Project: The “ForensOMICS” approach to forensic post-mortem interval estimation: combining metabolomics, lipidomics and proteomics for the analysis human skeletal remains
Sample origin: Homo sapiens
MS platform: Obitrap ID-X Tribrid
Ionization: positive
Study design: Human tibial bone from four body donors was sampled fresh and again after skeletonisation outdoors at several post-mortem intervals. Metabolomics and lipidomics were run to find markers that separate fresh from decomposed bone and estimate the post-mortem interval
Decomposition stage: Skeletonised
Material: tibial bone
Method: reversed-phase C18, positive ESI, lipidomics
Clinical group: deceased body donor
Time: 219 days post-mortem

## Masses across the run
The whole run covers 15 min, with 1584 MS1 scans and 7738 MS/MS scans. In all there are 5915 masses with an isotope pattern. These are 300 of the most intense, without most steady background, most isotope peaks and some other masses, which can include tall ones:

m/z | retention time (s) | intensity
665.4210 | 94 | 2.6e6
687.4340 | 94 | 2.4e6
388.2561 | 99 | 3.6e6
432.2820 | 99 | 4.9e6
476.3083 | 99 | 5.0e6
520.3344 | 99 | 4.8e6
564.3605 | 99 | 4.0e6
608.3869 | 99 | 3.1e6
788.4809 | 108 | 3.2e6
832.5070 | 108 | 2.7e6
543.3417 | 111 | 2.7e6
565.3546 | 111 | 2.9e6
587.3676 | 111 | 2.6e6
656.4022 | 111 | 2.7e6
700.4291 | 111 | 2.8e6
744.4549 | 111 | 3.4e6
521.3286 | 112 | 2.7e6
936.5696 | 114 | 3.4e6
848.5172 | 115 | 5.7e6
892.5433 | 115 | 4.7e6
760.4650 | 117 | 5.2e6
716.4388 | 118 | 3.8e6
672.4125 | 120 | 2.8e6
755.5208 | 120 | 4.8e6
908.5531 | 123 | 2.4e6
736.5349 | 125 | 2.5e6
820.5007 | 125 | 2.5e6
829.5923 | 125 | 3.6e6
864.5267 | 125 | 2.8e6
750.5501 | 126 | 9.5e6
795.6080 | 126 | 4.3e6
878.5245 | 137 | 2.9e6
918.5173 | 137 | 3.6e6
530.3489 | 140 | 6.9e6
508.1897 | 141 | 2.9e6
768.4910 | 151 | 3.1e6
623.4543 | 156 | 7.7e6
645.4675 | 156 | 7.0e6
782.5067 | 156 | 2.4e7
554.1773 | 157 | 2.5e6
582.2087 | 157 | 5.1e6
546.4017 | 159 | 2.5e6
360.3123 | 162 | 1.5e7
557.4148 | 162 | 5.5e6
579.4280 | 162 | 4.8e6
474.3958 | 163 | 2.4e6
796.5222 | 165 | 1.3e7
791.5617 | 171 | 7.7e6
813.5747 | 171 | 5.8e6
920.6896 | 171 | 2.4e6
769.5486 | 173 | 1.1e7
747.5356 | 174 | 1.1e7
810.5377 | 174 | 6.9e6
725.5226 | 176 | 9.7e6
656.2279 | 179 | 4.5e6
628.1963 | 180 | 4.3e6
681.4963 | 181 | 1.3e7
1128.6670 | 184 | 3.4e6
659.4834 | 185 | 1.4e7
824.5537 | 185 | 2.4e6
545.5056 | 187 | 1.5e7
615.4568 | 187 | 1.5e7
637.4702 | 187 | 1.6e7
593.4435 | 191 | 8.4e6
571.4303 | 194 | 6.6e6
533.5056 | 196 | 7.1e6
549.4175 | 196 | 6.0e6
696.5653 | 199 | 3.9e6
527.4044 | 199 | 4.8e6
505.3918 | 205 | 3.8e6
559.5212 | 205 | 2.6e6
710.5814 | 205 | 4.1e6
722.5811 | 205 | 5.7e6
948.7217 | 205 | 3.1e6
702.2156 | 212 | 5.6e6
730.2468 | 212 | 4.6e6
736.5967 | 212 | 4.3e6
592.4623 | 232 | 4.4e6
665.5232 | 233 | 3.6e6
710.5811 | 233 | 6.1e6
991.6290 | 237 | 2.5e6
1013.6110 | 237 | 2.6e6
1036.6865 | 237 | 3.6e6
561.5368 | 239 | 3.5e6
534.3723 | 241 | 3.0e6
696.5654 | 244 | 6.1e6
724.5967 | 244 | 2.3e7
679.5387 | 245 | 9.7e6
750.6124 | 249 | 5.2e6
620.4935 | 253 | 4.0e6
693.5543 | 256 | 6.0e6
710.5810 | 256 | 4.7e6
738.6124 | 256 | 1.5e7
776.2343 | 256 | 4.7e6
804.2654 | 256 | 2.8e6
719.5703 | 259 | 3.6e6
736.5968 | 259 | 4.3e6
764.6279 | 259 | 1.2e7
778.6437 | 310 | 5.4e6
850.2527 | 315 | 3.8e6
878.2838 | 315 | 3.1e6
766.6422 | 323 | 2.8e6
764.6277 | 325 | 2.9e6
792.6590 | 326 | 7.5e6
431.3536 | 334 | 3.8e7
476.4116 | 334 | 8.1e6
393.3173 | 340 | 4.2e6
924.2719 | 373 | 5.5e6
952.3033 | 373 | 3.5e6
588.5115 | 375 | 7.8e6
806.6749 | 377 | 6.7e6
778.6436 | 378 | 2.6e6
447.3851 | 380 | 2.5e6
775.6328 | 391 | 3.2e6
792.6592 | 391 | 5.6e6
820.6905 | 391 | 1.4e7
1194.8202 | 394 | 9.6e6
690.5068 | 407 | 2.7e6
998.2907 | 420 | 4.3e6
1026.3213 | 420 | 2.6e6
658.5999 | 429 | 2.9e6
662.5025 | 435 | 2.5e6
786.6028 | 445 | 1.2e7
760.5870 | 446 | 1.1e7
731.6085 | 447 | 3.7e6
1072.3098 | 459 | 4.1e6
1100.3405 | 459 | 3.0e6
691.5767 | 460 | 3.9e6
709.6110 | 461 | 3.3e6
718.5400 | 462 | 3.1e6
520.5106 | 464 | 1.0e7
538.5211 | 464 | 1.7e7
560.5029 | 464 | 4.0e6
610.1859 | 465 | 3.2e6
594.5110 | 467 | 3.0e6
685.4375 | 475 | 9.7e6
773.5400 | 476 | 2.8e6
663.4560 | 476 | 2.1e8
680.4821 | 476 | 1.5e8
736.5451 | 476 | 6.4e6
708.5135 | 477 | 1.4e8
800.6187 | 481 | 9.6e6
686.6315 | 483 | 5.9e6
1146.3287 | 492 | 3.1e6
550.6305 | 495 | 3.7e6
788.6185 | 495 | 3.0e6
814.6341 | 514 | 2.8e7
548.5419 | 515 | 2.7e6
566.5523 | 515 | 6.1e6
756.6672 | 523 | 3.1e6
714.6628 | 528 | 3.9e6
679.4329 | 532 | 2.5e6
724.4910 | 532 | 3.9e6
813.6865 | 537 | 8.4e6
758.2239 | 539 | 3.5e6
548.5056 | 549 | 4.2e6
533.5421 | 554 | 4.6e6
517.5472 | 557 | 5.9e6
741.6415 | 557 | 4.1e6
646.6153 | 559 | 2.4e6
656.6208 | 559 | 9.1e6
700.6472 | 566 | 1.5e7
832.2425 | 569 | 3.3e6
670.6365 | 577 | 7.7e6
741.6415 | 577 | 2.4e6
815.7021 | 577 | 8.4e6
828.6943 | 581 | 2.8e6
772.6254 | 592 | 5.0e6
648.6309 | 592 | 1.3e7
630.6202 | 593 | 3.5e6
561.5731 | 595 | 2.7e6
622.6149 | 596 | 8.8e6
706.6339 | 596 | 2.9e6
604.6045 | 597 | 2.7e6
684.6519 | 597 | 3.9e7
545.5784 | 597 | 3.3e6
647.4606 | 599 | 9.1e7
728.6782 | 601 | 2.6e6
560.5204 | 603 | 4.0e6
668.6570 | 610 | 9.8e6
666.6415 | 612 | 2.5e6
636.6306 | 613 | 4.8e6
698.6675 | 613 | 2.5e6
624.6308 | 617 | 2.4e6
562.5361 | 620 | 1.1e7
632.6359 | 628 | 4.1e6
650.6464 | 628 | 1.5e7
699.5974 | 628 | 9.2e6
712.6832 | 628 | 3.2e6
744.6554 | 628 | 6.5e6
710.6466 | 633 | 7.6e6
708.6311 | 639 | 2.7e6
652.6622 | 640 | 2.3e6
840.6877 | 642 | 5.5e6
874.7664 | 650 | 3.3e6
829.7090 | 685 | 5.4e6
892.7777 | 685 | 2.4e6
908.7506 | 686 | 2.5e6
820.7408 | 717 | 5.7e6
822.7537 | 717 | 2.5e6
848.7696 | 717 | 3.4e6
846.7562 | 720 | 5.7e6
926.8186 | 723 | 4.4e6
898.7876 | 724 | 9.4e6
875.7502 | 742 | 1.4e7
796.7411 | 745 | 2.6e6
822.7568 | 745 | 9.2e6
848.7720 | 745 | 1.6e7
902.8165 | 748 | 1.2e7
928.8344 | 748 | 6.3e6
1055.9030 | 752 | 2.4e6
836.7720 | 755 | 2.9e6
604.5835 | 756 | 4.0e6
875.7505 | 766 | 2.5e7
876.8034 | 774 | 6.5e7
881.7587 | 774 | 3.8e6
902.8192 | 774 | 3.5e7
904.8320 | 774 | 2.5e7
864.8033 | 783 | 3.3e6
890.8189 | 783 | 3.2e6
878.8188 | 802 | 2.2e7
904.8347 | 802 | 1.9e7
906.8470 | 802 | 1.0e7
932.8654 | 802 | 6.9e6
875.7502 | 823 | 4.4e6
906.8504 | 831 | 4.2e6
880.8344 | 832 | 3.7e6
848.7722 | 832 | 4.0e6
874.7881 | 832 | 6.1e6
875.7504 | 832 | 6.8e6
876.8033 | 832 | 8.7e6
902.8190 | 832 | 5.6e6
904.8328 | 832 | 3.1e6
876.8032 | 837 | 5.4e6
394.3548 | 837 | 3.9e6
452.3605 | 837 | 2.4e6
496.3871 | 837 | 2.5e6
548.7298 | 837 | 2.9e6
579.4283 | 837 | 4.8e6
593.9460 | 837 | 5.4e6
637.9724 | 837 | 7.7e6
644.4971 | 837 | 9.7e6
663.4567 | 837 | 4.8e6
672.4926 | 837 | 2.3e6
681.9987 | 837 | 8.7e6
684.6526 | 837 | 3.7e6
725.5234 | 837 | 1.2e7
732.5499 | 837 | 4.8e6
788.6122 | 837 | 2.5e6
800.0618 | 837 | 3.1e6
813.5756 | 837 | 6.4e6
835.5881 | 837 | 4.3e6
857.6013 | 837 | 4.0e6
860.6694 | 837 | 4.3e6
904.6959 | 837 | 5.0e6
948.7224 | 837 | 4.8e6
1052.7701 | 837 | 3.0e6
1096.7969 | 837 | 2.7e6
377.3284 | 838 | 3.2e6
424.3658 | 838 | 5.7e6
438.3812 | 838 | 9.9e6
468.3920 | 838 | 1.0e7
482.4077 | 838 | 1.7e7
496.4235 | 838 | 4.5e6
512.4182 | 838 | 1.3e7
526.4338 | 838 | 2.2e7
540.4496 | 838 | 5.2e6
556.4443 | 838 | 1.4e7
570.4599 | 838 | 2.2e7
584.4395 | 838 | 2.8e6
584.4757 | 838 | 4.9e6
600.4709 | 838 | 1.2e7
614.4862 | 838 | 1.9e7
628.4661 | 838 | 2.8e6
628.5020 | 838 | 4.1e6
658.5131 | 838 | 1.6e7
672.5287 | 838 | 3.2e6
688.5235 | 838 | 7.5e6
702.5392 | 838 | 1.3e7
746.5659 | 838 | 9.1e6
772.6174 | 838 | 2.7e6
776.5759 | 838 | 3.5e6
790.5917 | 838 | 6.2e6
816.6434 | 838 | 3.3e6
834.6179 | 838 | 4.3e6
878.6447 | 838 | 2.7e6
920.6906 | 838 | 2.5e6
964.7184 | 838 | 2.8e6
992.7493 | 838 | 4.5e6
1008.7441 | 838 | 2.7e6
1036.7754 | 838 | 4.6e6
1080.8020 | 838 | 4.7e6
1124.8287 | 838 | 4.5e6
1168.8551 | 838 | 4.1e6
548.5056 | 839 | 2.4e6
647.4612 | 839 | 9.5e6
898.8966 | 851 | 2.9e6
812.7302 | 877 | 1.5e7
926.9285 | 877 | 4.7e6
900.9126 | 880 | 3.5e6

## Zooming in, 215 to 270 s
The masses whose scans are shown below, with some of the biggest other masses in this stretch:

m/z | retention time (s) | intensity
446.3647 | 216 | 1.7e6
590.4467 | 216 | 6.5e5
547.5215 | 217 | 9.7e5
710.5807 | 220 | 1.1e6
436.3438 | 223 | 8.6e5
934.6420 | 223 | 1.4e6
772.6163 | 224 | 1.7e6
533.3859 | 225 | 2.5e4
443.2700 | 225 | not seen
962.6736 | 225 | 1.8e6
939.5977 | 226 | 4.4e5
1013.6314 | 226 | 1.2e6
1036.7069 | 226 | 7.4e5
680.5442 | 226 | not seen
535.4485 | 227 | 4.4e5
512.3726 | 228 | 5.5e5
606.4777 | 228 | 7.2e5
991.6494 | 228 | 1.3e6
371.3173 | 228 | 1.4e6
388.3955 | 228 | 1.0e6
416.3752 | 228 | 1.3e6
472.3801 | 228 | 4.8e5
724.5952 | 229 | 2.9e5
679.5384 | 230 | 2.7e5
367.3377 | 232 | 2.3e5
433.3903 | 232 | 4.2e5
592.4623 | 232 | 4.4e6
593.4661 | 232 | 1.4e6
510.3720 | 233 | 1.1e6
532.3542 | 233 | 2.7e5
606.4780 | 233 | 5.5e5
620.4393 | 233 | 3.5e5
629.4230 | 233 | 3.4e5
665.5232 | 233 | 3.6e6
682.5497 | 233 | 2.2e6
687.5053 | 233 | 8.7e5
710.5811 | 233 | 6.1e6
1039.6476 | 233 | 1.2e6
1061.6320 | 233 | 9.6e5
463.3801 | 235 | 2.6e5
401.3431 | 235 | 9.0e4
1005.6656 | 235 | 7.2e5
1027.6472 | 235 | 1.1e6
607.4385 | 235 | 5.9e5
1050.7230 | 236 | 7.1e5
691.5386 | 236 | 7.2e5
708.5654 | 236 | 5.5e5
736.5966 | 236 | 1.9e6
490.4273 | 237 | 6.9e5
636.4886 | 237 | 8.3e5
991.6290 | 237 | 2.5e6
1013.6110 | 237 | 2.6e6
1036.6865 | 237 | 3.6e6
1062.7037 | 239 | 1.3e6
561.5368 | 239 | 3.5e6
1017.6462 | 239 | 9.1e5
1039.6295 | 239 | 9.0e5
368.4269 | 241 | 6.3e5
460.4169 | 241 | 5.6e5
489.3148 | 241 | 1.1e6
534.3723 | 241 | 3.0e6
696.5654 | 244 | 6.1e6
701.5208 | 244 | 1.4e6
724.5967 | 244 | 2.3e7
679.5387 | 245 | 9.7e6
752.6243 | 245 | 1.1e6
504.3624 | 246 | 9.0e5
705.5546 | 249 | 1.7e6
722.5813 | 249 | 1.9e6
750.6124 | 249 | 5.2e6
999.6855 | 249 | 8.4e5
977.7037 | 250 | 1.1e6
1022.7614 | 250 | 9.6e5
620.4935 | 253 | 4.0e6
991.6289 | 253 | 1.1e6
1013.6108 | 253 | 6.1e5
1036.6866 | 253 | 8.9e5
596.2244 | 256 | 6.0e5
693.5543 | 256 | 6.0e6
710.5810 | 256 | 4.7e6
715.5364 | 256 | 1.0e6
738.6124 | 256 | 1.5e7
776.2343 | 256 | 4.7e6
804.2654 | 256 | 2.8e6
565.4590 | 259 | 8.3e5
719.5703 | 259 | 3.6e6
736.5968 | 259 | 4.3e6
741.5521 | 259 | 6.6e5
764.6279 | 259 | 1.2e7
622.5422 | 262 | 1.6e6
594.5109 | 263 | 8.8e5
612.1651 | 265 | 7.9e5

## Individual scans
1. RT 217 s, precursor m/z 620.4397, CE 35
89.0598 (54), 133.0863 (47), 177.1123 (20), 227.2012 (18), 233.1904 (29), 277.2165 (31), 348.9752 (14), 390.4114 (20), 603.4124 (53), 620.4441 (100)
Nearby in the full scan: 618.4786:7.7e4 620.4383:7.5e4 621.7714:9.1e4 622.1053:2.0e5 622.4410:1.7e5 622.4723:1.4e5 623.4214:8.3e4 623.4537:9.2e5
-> Mass differences fit NH3 to 603.4124. By mass alone: 89.0598 C4H9O2+. Often a marker: 89.0598 (polyethylene glycol unit); isomers are possible.

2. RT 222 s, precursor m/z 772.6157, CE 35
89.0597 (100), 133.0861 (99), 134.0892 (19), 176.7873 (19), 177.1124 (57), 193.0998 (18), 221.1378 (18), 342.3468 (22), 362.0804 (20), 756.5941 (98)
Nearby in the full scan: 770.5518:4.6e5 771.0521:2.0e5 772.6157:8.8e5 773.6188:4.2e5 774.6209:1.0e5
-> Likely formula C40H82O12 ([M+NH4]+, ion C40H86NO12+). Likely class: Organooxygen compounds.
Peak assignments: 89.0597 C4H9O2+; 177.1124 C8H17O4+; 221.1378 C10H21O5+
Candidates for C40H82O12 [M+NH4]+, with the chance of each: CCCCCCCCCCCCCCCCCCOCCOCCOCCOCCOCCOCCOCCOCCOCCOCCOCCO (49%); none of these (51%)

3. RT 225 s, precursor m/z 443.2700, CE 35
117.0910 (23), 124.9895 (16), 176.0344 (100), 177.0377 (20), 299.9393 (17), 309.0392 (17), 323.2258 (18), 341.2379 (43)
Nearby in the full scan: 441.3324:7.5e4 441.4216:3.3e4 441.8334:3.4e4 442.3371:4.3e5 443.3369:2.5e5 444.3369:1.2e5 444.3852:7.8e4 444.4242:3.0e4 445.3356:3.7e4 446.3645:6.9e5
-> Tentative formulas, best first: C21H39N4O4S+, score 0.10. By mass alone: 117.0910 C6H13O2+.

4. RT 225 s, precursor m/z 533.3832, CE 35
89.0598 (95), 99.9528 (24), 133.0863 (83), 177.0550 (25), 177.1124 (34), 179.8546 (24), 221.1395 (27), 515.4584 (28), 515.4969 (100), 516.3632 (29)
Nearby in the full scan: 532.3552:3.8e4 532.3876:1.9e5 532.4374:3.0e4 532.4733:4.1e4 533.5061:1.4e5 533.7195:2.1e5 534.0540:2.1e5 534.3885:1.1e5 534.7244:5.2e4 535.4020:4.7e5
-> Ion formula probably C30H54NaO6+. This ion alone may not settle the call.

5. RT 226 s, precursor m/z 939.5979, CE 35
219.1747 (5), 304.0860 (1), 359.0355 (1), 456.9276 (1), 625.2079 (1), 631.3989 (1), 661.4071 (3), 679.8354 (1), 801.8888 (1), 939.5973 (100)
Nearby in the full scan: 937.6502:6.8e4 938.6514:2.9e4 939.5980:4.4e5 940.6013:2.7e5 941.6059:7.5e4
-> [M+Na]+ of C56H84O10; best candidate, uncertain: CC(C)(C)c1cc(CCC(=O)OCC(CO)(COC(=O)CCc2cc(C(C)(C)C)c(O)c(C(C)(C)C)c2)COC(=O)CCc2cc(C(C)(C)C)c(O)c(C(C)(C)C)c2)cc(C(C)(C)C)c1O. A better scan would help confirm this.
Peak assignments: 219.1747 C15H23O+; 304.0860 C21H13NaO+•; 661.4071 C39H58NaO7+; 939.5973 C56H84NaO10+ precursor
Candidates for C56H84O10 [M+Na]+, with the chance of each: CC(C)(C)c1cc(CCC(=O)OCC(CO)(COC(=O)CCc2cc(C(C)(C)C)c(O)c(C(C)(C)C)c2)COC(=O)CCc2cc(C(C)(C)C)c(O)c(C(C)(C)C)c2)cc(C(C)(C)C)c1O (67%); none of these (33%)

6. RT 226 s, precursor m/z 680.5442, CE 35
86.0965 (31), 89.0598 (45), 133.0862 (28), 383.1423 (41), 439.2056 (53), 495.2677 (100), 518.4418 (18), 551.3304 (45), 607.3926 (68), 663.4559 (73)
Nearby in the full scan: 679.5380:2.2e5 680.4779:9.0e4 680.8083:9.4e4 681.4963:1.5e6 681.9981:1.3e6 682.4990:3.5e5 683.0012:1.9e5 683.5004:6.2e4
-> Ion formula probably C38H71N4O6+. What was isolated is the M+1 isotope of that ion.

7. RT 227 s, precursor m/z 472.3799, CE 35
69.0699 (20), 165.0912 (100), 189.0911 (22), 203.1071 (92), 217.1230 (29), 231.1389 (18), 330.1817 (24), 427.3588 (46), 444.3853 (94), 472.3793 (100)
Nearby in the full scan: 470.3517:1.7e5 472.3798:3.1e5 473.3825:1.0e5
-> Ion formula probably C30H50NO3+.
Peak assignments: 69.0699 C5H9+; 165.0912 C10H13O2+; 189.0911 C12H13O2+; 203.1071 C13H15O2+; 217.1230 C14H17O2+; 231.1389 C15H19O2+; 427.3588 C29H47O2+ loss of CH3NO; 444.3853 C29H50NO2+ loss of CO; 472.3793 C30H50NO3+ precursor

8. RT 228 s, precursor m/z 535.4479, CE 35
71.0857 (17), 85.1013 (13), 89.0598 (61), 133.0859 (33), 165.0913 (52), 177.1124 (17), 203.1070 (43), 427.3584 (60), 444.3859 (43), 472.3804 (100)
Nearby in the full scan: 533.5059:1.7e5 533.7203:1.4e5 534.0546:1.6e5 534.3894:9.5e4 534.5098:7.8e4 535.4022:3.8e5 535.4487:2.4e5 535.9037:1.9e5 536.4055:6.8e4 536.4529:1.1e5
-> Ion formula probably C32H59N2O4+. The spectrum may be mixed.
Peak assignments: 71.0857 C5H11+; 85.1013 C6H13+; 165.0913 C10H13O2+; 203.1070 C13H15O2+; 427.3584 C29H47O2+; 472.3804 C30H50NO3+

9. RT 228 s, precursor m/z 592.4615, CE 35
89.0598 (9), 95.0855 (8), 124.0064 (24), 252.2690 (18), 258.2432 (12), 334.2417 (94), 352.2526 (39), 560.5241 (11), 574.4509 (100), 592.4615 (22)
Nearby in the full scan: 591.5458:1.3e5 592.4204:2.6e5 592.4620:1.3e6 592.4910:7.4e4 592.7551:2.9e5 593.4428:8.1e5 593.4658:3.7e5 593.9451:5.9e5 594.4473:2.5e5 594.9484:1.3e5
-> Likely formula C32H65NO6S ([M+H]+, ion C32H66NO6S+). Likely class: Fatty Acyls.
Peak assignments: 95.0855 C7H11+; 124.0064 C2H6NO3S+; 252.2690 C17H34N+; 258.2432 C15H32NO2+; 334.2417 C17H36NO3S+; 352.2526 C17H38NO4S+; 574.4509 C32H64NO5S+ loss of H2O; 592.4615 C32H66NO6S+ precursor
Candidates for C32H65NO6S [M+H]+, with the chance of each: CC(C)CCCCCCCCCCCC(O)C(CS(=O)(=O)O)NC(=O)C(O)CCCCCCCCCCC(C)C (23%); CCCCCCCCCCCCCCC(O)C(CS(=O)(=O)O)NC(=O)C(O)CCCCCCCCCCCCC (3%); none of these (74%)

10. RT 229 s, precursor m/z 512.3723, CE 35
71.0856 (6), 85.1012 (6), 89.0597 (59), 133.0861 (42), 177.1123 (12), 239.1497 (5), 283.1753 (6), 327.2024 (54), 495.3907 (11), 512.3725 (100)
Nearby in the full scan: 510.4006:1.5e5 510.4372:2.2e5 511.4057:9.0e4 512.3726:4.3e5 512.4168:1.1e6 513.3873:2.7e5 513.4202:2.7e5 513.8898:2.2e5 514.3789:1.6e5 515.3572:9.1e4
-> Ion formula probably C25H55NO7P+. This spectrum alone may not be enough to confirm it. The spectrum may be mixed.
Peak assignments: 71.0856 C5H11+; 85.1012 C6H13+; 512.3725 C25H55NO7P+ precursor

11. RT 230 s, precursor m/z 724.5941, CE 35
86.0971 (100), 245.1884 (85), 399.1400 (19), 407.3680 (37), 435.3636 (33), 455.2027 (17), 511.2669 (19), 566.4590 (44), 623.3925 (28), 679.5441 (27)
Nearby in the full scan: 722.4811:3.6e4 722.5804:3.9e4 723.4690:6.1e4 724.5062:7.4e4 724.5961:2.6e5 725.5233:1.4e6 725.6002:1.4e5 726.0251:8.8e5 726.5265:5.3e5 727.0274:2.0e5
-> By mass alone: 86.0971 C5H12N+. Often a marker: 86.0971 (leucine or isoleucine immonium); isomers are possible.

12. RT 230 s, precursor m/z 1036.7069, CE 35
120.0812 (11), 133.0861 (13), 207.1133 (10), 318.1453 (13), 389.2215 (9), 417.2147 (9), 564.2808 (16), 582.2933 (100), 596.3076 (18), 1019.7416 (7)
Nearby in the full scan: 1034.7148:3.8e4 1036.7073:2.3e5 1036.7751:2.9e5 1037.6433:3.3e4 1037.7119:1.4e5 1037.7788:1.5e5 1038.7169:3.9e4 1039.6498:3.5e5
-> By mass alone: 120.0812 C8H10N+. The spectrum may be mixed.

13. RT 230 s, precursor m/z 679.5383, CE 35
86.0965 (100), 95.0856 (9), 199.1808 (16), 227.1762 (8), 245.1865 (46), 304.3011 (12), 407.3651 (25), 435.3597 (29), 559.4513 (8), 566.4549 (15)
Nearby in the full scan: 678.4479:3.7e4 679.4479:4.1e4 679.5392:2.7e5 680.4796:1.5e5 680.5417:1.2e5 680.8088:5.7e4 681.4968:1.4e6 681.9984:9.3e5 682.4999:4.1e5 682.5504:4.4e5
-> Likely formula C38H70N4O6 ([M+H]+, ion C38H71N4O6+).
Peak assignments: 86.0965 C5H12N+; 95.0856 C7H11+; 199.1808 C11H23N2O+; 227.1762 C12H23N2O2+; 245.1865 C12H25N2O3+; 304.3011 C21H38N+; 407.3651 C25H47N2O2+; 435.3597 C26H47N2O3+
Candidates for C38H70N4O6 [M+H]+, with the chance of each: CCCCCCCCCCCC1CC(=O)NC(CC(C)C)C(=O)NC(CC(C)C)C(=O)NC(CC(C)C)C(=O)NC(CC(C)C)C(=O)O1 (in silico) (12%); CCCCCCCCCCCC1CC(=O)NC(CC(C)C)C(=O)NC(CC(C)C)C(=O)NC(CC(C)C)C(=O)NC(C(C)CC)C(=O)O1 (in silico) (5%); none of these (83%)

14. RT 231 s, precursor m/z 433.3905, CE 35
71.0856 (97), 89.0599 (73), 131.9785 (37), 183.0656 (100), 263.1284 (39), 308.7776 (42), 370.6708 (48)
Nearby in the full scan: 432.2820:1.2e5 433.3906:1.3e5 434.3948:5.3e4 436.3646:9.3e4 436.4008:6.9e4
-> Ion formula probably C25H53O5+. A better scan would help confirm this.

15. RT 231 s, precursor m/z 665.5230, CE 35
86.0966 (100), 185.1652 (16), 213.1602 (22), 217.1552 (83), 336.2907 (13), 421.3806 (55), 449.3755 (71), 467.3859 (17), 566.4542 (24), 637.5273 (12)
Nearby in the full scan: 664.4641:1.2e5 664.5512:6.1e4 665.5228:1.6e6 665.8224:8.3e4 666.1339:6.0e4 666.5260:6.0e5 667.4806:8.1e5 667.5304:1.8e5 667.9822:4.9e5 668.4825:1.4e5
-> Ion formula probably C37H69N4O6+.
Peak assignments: 86.0966 C5H12N+; 185.1652 C10H21N2O+; 213.1602 C11H21N2O2+; 217.1552 C10H21N2O3+; 336.2907 C21H38NO2+; 421.3806 C26H49N2O2+; 449.3755 C27H49N2O3+; 467.3859 C27H51N2O4+ loss of C10H18N2O2; 566.4542 C32H60N3O5+ loss of C5H9NO; 637.5273 C36H69N4O5+ loss of CO

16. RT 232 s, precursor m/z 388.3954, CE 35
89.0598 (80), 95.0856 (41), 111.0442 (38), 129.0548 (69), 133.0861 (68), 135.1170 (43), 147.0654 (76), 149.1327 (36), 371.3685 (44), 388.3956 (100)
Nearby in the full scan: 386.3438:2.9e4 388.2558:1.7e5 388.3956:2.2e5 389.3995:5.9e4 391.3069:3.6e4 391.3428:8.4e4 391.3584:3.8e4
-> Ion formula probably C27H50N+. A better scan would help confirm this.

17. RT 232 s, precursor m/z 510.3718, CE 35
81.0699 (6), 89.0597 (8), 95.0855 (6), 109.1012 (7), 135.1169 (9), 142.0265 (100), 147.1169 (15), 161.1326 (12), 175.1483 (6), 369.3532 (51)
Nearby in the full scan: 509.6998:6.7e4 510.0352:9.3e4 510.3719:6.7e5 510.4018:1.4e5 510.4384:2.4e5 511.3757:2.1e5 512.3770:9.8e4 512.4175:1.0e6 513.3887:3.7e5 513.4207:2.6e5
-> Level 2: C29H52NO4P | [M+H]+ | CC(C)CCCC(C)C1CCC2C3CC=C4CC(OP(=O)(O)OCCN)CCC4(C)C3CCC12C.
Peak assignments: 81.0699 C6H9+; 95.0855 C7H11+; 109.1012 C8H13+; 135.1169 C10H15+; 142.0265 C2H9NO4P+; 147.1169 C11H15+; 161.1326 C12H17+; 175.1483 C13H19+; 369.3532 C27H45+ (piece *C1CCC2(C)C(=CCC3C2CCC2(C)C(C(C)CCCC(C)C)CCC32)C1)

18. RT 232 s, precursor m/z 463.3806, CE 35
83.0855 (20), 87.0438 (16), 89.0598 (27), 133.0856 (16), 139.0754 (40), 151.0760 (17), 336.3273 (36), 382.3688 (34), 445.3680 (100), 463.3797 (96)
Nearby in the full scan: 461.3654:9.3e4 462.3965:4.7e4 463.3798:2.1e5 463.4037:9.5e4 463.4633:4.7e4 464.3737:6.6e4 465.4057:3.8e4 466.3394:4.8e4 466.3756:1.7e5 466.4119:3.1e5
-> Ion formula probably C29H51O4+. A better scan would help confirm this.
Peak assignments: 83.0855 C6H11+; 87.0438 C4H7O2+; 139.0754 C8H11O2+; 151.0760 C9H11O2+; 445.3680 C29H49O3+ loss of H2O; 463.3797 C29H51O4+ precursor
Candidates for C29H50O4 [M+H]+, with the chance of each: Alpha-Tocospiro A, CC(=O)C1(O)C(C)=C(C)C(=O)C12CCC(C)(CCCC(C)CCCC(C)CCCC(C)C)O2 (11%); none of these (89%)

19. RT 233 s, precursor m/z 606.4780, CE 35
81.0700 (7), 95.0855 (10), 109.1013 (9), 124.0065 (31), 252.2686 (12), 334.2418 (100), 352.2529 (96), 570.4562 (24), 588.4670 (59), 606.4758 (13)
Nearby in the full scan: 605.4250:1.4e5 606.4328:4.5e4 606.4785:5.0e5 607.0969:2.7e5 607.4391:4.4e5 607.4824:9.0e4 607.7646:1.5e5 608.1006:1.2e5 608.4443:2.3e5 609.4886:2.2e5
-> Ion formula probably C33H68NO6S+.
Peak assignments: 81.0700 C6H9+; 95.0855 C7H11+; 109.1013 C8H13+; 124.0065 C2H6NO3S+; 252.2686 C17H34N+; 334.2418 C17H36NO3S+; 352.2529 C17H38NO4S+; 570.4562 C33H64NO4S+ loss of 2 H2O; 588.4670 C33H66NO5S+ loss of H2O; 606.4758 C33H68NO6S+ precursor

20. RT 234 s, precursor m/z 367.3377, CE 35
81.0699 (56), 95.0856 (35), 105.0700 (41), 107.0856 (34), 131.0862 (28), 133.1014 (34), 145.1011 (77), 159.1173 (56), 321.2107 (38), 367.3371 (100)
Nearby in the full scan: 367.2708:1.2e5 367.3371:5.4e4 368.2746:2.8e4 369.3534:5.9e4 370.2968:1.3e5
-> Ion formula probably C27H43+. The spectrum may be mixed.
Peak assignments: 81.0699 C6H9+; 95.0856 C7H11+; 105.0700 C8H9+; 107.0856 C8H11+; 131.0862 C10H11+; 145.1011 C11H13+; 159.1173 C12H15+; 367.3371 C27H43+ precursor

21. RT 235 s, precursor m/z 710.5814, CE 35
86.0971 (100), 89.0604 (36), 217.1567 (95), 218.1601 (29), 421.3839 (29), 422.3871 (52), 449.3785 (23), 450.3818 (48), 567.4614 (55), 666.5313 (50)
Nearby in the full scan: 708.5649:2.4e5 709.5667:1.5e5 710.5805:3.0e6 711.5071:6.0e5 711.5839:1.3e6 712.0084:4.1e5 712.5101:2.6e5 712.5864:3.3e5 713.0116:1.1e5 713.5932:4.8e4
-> By mass alone: 89.0604 C4H9O2+, 86.0971 C5H12N+. Often a marker: 89.0604 (polyethylene glycol unit), 86.0971 (leucine or isoleucine immonium); isomers are possible.

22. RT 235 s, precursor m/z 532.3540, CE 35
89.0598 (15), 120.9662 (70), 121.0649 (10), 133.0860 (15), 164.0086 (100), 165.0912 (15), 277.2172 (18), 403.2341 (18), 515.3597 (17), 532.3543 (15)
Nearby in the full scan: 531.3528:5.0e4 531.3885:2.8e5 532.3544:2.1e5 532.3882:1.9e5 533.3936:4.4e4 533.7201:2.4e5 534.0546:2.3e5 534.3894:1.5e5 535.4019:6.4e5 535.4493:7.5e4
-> Elutes with scan 17, and together they fit one molecule, C29H52NO4P, as [M+H]+ there and [M+Na]+ here. That would make the ion C29H52NNaO4P+.

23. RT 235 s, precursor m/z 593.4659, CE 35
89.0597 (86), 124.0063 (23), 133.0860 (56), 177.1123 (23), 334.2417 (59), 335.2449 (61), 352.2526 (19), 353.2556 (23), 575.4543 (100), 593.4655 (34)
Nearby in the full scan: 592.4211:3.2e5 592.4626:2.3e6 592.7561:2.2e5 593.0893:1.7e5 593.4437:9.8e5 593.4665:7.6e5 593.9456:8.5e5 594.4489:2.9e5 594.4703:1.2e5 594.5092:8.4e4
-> Composition C32H66NO6S+; not identified further. Likely class: Fatty Acyls. What was isolated is the M+1 isotope of that ion. The spectrum may be mixed.

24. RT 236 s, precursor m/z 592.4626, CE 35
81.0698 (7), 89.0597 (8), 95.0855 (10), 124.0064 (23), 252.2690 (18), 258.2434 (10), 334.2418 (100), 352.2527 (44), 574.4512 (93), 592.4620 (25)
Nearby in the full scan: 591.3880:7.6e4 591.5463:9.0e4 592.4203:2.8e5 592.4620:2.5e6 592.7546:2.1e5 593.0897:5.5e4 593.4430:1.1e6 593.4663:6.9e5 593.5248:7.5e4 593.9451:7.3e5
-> Likely formula C32H65NO6S ([M+H]+, ion C32H66NO6S+). Likely class: Fatty Acyls.
Peak assignments: 81.0698 C6H9+; 95.0855 C7H11+; 124.0064 C2H6NO3S+; 252.2690 C17H34N+; 258.2434 C15H32NO2+; 334.2418 C17H36NO3S+; 352.2527 C17H38NO4S+; 574.4512 C32H64NO5S+ loss of H2O; 592.4620 C32H66NO6S+ precursor
Candidates for C32H65NO6S [M+H]+, with the chance of each: CC(C)CCCCCCCCCCCC(O)C(CS(=O)(=O)O)NC(=O)C(O)CCCCCCCCCCC(C)C (23%); CCCCCCCCCCCCCCC(O)C(CS(=O)(=O)O)NC(=O)C(O)CCCCCCCCCCCCC (3%); none of these (74%)

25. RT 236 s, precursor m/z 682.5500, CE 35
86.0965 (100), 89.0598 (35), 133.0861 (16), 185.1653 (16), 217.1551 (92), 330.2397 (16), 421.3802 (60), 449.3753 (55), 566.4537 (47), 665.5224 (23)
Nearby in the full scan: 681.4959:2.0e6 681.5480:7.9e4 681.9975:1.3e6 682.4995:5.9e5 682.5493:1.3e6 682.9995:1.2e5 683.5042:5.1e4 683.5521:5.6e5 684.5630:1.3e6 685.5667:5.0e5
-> Elutes with scan 15, and together they fit one molecule, C37H68N4O6, as [M+H]+ there and [M+NH4]+ here. That would make the ion C37H72N5O6+.
Peak assignments: 86.0965 C5H12N+; 185.1653 C10H21N2O+; 217.1551 C10H21N2O3+; 330.2397 C16H32N3O4+; 421.3802 C26H49N2O2+; 449.3753 C27H49N2O3+; 566.4537 C32H60N3O5+ loss of C5H12N2O; 665.5224 C37H69N4O6+ loss of NH3

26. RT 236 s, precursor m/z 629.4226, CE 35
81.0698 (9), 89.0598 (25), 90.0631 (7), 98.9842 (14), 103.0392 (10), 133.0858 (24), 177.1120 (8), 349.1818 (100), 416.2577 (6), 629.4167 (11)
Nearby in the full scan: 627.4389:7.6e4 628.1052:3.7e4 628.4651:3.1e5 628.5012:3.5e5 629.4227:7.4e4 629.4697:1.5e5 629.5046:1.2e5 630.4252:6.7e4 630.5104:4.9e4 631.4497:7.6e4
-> By mass alone: 103.0392 C4H7O3+, 89.0598 C4H9O2+, 81.0698 C6H9+. Often a marker: 89.0598 (polyethylene glycol unit); isomers are possible. The spectrum may be mixed.

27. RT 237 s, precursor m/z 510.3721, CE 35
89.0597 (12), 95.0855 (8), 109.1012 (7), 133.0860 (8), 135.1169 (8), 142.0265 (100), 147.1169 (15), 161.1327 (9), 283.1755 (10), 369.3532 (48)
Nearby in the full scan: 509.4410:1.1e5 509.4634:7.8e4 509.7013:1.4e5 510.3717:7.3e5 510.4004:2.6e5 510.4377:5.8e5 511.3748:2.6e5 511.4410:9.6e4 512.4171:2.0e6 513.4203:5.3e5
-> Level 3: C29H52NO4P | [M+H]+ | CC(C)CCCC(C)C1CCC2C3CC=C4CC(OP(=O)(O)OCCN)CCC4(C)C3CCC12C or isomer.
Peak assignments: 95.0855 C7H11+; 109.1012 C8H13+; 135.1169 C10H15+; 142.0265 C2H9NO4P+; 147.1169 C11H15+; 161.1327 C12H17+; 369.3532 C27H45+ loss of C2H8NO4P

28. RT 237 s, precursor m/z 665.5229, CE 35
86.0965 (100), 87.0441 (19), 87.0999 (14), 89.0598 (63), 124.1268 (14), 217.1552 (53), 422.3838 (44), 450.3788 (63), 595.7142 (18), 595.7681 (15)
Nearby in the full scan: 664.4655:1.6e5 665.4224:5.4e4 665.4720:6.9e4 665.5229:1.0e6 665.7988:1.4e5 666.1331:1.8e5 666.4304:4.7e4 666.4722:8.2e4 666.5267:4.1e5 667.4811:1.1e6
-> Comes out with scan 25, and the two masses fit one molecule, C37H68N4O6, as [M+NH4]+ there and [M+H]+ here. That would make the ion C37H69N4O6+.
Peak assignments: 86.0965 C5H12N+; 87.0441 C4H7O2+; 217.1552 C10H21N2O3+; 450.3788 C24H52NO6+

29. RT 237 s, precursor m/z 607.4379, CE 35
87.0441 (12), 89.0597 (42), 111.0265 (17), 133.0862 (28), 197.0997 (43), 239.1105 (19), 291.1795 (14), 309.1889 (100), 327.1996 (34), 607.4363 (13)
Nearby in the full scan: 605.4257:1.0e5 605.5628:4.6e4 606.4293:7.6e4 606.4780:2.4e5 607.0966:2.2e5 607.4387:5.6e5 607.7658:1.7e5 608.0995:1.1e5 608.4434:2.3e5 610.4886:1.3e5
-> By mass alone: 89.0597 C4H9O2+, 87.0441 C4H7O2+. Often a marker: 89.0597 (polyethylene glycol unit); isomers are possible.

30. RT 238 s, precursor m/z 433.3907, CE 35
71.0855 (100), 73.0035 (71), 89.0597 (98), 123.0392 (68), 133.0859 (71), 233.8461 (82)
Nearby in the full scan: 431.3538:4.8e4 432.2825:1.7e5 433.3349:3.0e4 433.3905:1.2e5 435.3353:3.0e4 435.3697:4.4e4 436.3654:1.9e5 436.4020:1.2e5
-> Ion formula probably C25H53O5+. A better scan would help confirm this.
Peak assignments: 71.0855 C5H11+
Candidates for C25H52O5 [M+H]+, with the chance of each: 2-[2-[2-(2-heptadecoxyethoxy)ethoxy]ethoxy]ethanol, CCCCCCCCCCCCCCCCCOCCOCCOCCOCCO (11%); 1-[2-[2-[2-(2-pentoxyethoxy)ethoxy]ethoxy]ethoxy]dodecane, CCCCCCCCCCCCOCCOCCOCCOCCOCCCCC (4%); none of these (85%)

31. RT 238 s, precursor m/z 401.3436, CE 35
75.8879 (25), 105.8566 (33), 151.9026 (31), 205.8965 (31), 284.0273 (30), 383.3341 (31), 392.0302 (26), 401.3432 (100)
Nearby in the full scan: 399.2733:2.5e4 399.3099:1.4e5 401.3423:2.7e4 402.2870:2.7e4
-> Ion formula probably C27H45O2+. A better scan would help confirm this. Some main peaks are unassigned, so the spectrum may be mixed.

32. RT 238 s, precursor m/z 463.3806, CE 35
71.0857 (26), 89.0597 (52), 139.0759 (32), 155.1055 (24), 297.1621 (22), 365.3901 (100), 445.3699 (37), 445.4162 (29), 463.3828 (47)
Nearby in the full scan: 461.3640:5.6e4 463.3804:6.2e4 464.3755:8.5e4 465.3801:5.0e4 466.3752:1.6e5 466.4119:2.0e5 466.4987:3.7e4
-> Ion formula probably C29H51O4+. A better scan would help confirm this.

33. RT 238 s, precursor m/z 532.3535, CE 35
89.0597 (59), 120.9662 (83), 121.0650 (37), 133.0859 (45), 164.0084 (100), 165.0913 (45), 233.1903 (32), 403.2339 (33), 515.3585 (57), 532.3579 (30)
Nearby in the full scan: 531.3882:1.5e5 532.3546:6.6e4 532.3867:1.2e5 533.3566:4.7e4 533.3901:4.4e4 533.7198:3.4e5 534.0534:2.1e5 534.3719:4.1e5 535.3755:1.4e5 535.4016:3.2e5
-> Elutes with scan 17, and together they fit one molecule, C29H52NO4P, as [M+H]+ there and [M+Na]+ here. From this scan alone: By mass alone: 165.0913 C10H13O2+, 121.0650 C8H9O+, 89.0597 C4H9O2+. Often a marker: 89.0597 (polyethylene glycol unit); isomers are possible. The spectrum may be mixed.

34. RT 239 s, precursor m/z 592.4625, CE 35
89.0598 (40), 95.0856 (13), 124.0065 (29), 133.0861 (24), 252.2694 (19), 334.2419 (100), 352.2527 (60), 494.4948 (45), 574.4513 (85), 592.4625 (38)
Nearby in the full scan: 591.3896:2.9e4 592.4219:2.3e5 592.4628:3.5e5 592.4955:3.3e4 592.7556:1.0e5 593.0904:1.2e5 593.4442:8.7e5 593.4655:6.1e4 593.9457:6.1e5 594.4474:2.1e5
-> [M+H]+ of C32H65NO6S; a weak lead is CC(C)CCCCCCCCCCCC(O)C(CS(=O)(=O)O)NC(=O)C(O)CCCCCCCCCCC(C)C or something close to it. Likely class: Fatty Acyls. The spectrum may be mixed.
Peak assignments: 95.0856 C7H11+; 124.0065 C2H6NO3S+; 252.2694 C17H34N+; 334.2419 C17H36NO3S+; 352.2527 C17H38NO4S+; 494.4948 C32H64NO2+ loss of H2O4S; 574.4513 C32H64NO5S+ loss of H2O; 592.4625 C32H66NO6S+ precursor
Candidates for C32H65NO6S [M+H]+, with the chance of each: CC(C)CCCCCCCCCCCC(O)C(CS(=O)(=O)O)NC(=O)C(O)CCCCCCCCCCC(C)C (21%); CCCCCCCCCCCCCCC(O)C(CS(=O)(=O)O)NC(=O)C(O)CCCCCCCCCCCCC (3%); none of these (76%)

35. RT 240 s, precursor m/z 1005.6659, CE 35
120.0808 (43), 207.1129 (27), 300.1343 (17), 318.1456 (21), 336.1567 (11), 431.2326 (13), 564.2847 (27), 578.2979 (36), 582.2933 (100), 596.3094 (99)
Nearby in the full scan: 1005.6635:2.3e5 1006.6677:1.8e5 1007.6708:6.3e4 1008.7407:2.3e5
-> By mass alone: 120.0808 C8H10N+. Often a marker: 120.0808 (phenylalanine immonium); isomers are possible.

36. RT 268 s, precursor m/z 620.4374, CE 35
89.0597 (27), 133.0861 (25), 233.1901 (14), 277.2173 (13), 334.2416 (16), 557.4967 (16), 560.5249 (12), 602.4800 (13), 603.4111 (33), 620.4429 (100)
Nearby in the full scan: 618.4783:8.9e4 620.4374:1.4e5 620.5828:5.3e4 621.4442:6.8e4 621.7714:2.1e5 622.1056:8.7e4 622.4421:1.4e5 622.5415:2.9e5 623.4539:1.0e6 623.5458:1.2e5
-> Mass differences fit NH3 to 603.4111. By mass alone: 89.0597 C4H9O2+. Often a marker: 89.0597 (polyethylene glycol unit); isomers are possible.

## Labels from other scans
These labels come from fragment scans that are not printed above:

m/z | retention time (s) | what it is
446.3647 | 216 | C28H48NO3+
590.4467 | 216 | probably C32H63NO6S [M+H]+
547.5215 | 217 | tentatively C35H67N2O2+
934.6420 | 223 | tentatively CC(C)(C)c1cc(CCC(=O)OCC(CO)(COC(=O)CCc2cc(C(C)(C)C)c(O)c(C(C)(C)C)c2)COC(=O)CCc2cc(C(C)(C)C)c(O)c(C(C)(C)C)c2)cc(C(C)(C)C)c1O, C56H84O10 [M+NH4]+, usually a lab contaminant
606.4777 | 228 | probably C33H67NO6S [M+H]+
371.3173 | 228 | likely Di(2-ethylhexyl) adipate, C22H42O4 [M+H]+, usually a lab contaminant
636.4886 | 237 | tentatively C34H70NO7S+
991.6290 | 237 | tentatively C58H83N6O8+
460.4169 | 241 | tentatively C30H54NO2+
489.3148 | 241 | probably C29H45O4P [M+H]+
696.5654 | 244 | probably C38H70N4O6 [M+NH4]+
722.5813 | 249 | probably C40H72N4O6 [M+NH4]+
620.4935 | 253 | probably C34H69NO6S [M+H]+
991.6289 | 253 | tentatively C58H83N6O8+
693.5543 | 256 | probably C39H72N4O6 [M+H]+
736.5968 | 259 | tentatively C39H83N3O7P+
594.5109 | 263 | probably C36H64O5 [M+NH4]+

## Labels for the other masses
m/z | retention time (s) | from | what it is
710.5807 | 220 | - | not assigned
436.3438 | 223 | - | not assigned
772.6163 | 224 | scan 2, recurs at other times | probably C40H82O12 [M+NH4]+ (perhaps background, or a peak's tail)
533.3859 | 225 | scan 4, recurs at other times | tentatively C30H54NaO6+ (perhaps background, or a peak's tail)
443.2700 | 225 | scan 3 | not assigned
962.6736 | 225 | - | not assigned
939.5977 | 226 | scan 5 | tentatively CC(C)(C)c1cc(CCC(=O)OCC(CO)(COC(=O)CCc2cc(C(C)(C)C)c(O)c(C(C)(C)C)c2)COC(=O)CCc2cc(C(C)(C)C)c(O)c(C(C)(C)C)c2)cc(C(C)(C)C)c1O, C56H84O10 [M+Na]+, usually a lab contaminant
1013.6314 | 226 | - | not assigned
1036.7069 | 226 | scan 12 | not assigned
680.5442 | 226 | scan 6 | perhaps an isotope peak of C38H71N4O6+ (not in the survey scan, so doubtful)
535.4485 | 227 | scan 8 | tentatively C32H59N2O4+ (the spectrum may be mixed)
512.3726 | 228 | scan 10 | tentatively C25H55NO7P+ (the spectrum may be mixed)
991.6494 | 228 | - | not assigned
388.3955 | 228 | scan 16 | tentatively C27H50N+
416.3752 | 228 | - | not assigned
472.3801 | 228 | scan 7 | tentatively C30H50NO3+
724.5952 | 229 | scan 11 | not assigned
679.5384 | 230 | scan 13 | probably C38H70N4O6 [M+H]+
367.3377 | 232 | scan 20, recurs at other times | tentatively C27H43+ (the spectrum may be mixed) (perhaps background, or a peak's tail)
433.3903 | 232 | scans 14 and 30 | tentatively C25H53O5+
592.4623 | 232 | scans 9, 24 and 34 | tentatively CC(C)CCCCCCCCCCCC(O)C(CS(=O)(=O)O)NC(=O)C(O)CCCCCCCCCCC(C)C or an isomer, C32H65NO6S [M+H]+ (the spectrum may be mixed)
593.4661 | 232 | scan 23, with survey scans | probably an isotope peak of 592.4623
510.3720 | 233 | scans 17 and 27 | putatively CC(C)CCCC(C)C1CCC2C3CC=C4CC(OP(=O)(O)OCCN)CCC4(C)C3CCC12C, C29H52NO4P [M+H]+
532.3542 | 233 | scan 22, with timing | probably [M+Na]+ of the molecule that gives 510.3720 (C29H52NO4P)
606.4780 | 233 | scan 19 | tentatively C33H68NO6S+
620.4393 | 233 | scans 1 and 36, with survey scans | probably an isotope peak of 619.4403
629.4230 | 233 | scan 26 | not assigned
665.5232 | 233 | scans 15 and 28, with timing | probably [M+H]+ of the molecule that gives 682.5497 (C37H68N4O6)
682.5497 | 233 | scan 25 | probably C37H68N4O6 [M+NH4]+ (the spectrum may be mixed)
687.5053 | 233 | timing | probably [M+Na]+ of the molecule that gives 682.5497 (C37H68N4O6)
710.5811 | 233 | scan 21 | not assigned
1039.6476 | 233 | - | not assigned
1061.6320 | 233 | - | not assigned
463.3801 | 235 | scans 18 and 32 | tentatively C29H51O4+
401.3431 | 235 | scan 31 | tentatively C27H45O2+ (the spectrum may be mixed)
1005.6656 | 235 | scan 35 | not assigned
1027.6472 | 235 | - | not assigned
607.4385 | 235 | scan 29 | not assigned
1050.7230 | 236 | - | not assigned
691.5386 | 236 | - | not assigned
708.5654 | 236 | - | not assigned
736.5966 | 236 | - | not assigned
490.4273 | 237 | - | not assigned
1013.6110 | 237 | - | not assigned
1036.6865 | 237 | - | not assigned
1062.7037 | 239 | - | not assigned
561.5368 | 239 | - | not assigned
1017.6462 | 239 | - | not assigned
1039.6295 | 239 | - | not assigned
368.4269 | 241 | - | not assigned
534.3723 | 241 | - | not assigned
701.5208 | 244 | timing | probably [M+Na]+ of the molecule that gives 696.5654 (C38H70N4O6)
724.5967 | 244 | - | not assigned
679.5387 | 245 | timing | probably [M+H]+ of the molecule that gives 696.5654 (C38H70N4O6)
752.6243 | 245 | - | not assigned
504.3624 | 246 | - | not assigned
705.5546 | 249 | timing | probably [M+H]+ of the molecule that gives 722.5813 (C40H72N4O6)
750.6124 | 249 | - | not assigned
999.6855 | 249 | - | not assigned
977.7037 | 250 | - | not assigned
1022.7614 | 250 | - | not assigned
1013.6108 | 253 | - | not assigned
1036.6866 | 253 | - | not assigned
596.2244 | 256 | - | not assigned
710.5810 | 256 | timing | probably [M+NH4]+ of the molecule that gives 693.5543 (C39H72N4O6)
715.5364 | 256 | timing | probably [M+Na]+ of the molecule that gives 693.5543 (C39H72N4O6)
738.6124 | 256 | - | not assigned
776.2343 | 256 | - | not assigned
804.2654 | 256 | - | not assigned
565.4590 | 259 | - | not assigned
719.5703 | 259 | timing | probably [M+H]+ of the molecule that gives 736.5968 (tentatively C39H79N2O7P)
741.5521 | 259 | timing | probably [M+Na]+ of the molecule that gives 736.5968 (tentatively C39H79N2O7P)
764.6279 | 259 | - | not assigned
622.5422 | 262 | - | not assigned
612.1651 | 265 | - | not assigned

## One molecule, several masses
- At 233 s, 2 masses probably come from one molecule, putatively CC(C)CCCC(C)C1CCC2C3CC=C4CC(OP(=O)(O)OCCN)CCC4(C)C3CCC12C (C29H52NO4P): 510.3720 [M+H]+ and 532.3542 [M+Na]+.
- At 233 s, 3 masses probably come from one molecule, C37H68N4O6: 682.5497 [M+NH4]+, 665.5232 [M+H]+ and 687.5053 [M+Na]+.
- At 244 s, 3 masses probably come from one molecule, C38H70N4O6: 696.5654 [M+NH4]+, 679.5387 [M+H]+ and 701.5208 [M+Na]+.
- At 249 s, 2 masses probably come from one molecule, C40H72N4O6: 722.5813 [M+NH4]+ and 705.5546 [M+H]+.
- At 256 s, 3 masses probably come from one molecule, C39H72N4O6: 693.5543 [M+H]+, 715.5364 [M+Na]+ and 710.5810 [M+NH4]+.
- At 259 s, 3 masses probably come from one molecule, C39H79N2O7P: 736.5968 [M+NH4]+, 719.5703 [M+H]+ and 741.5521 [M+Na]+.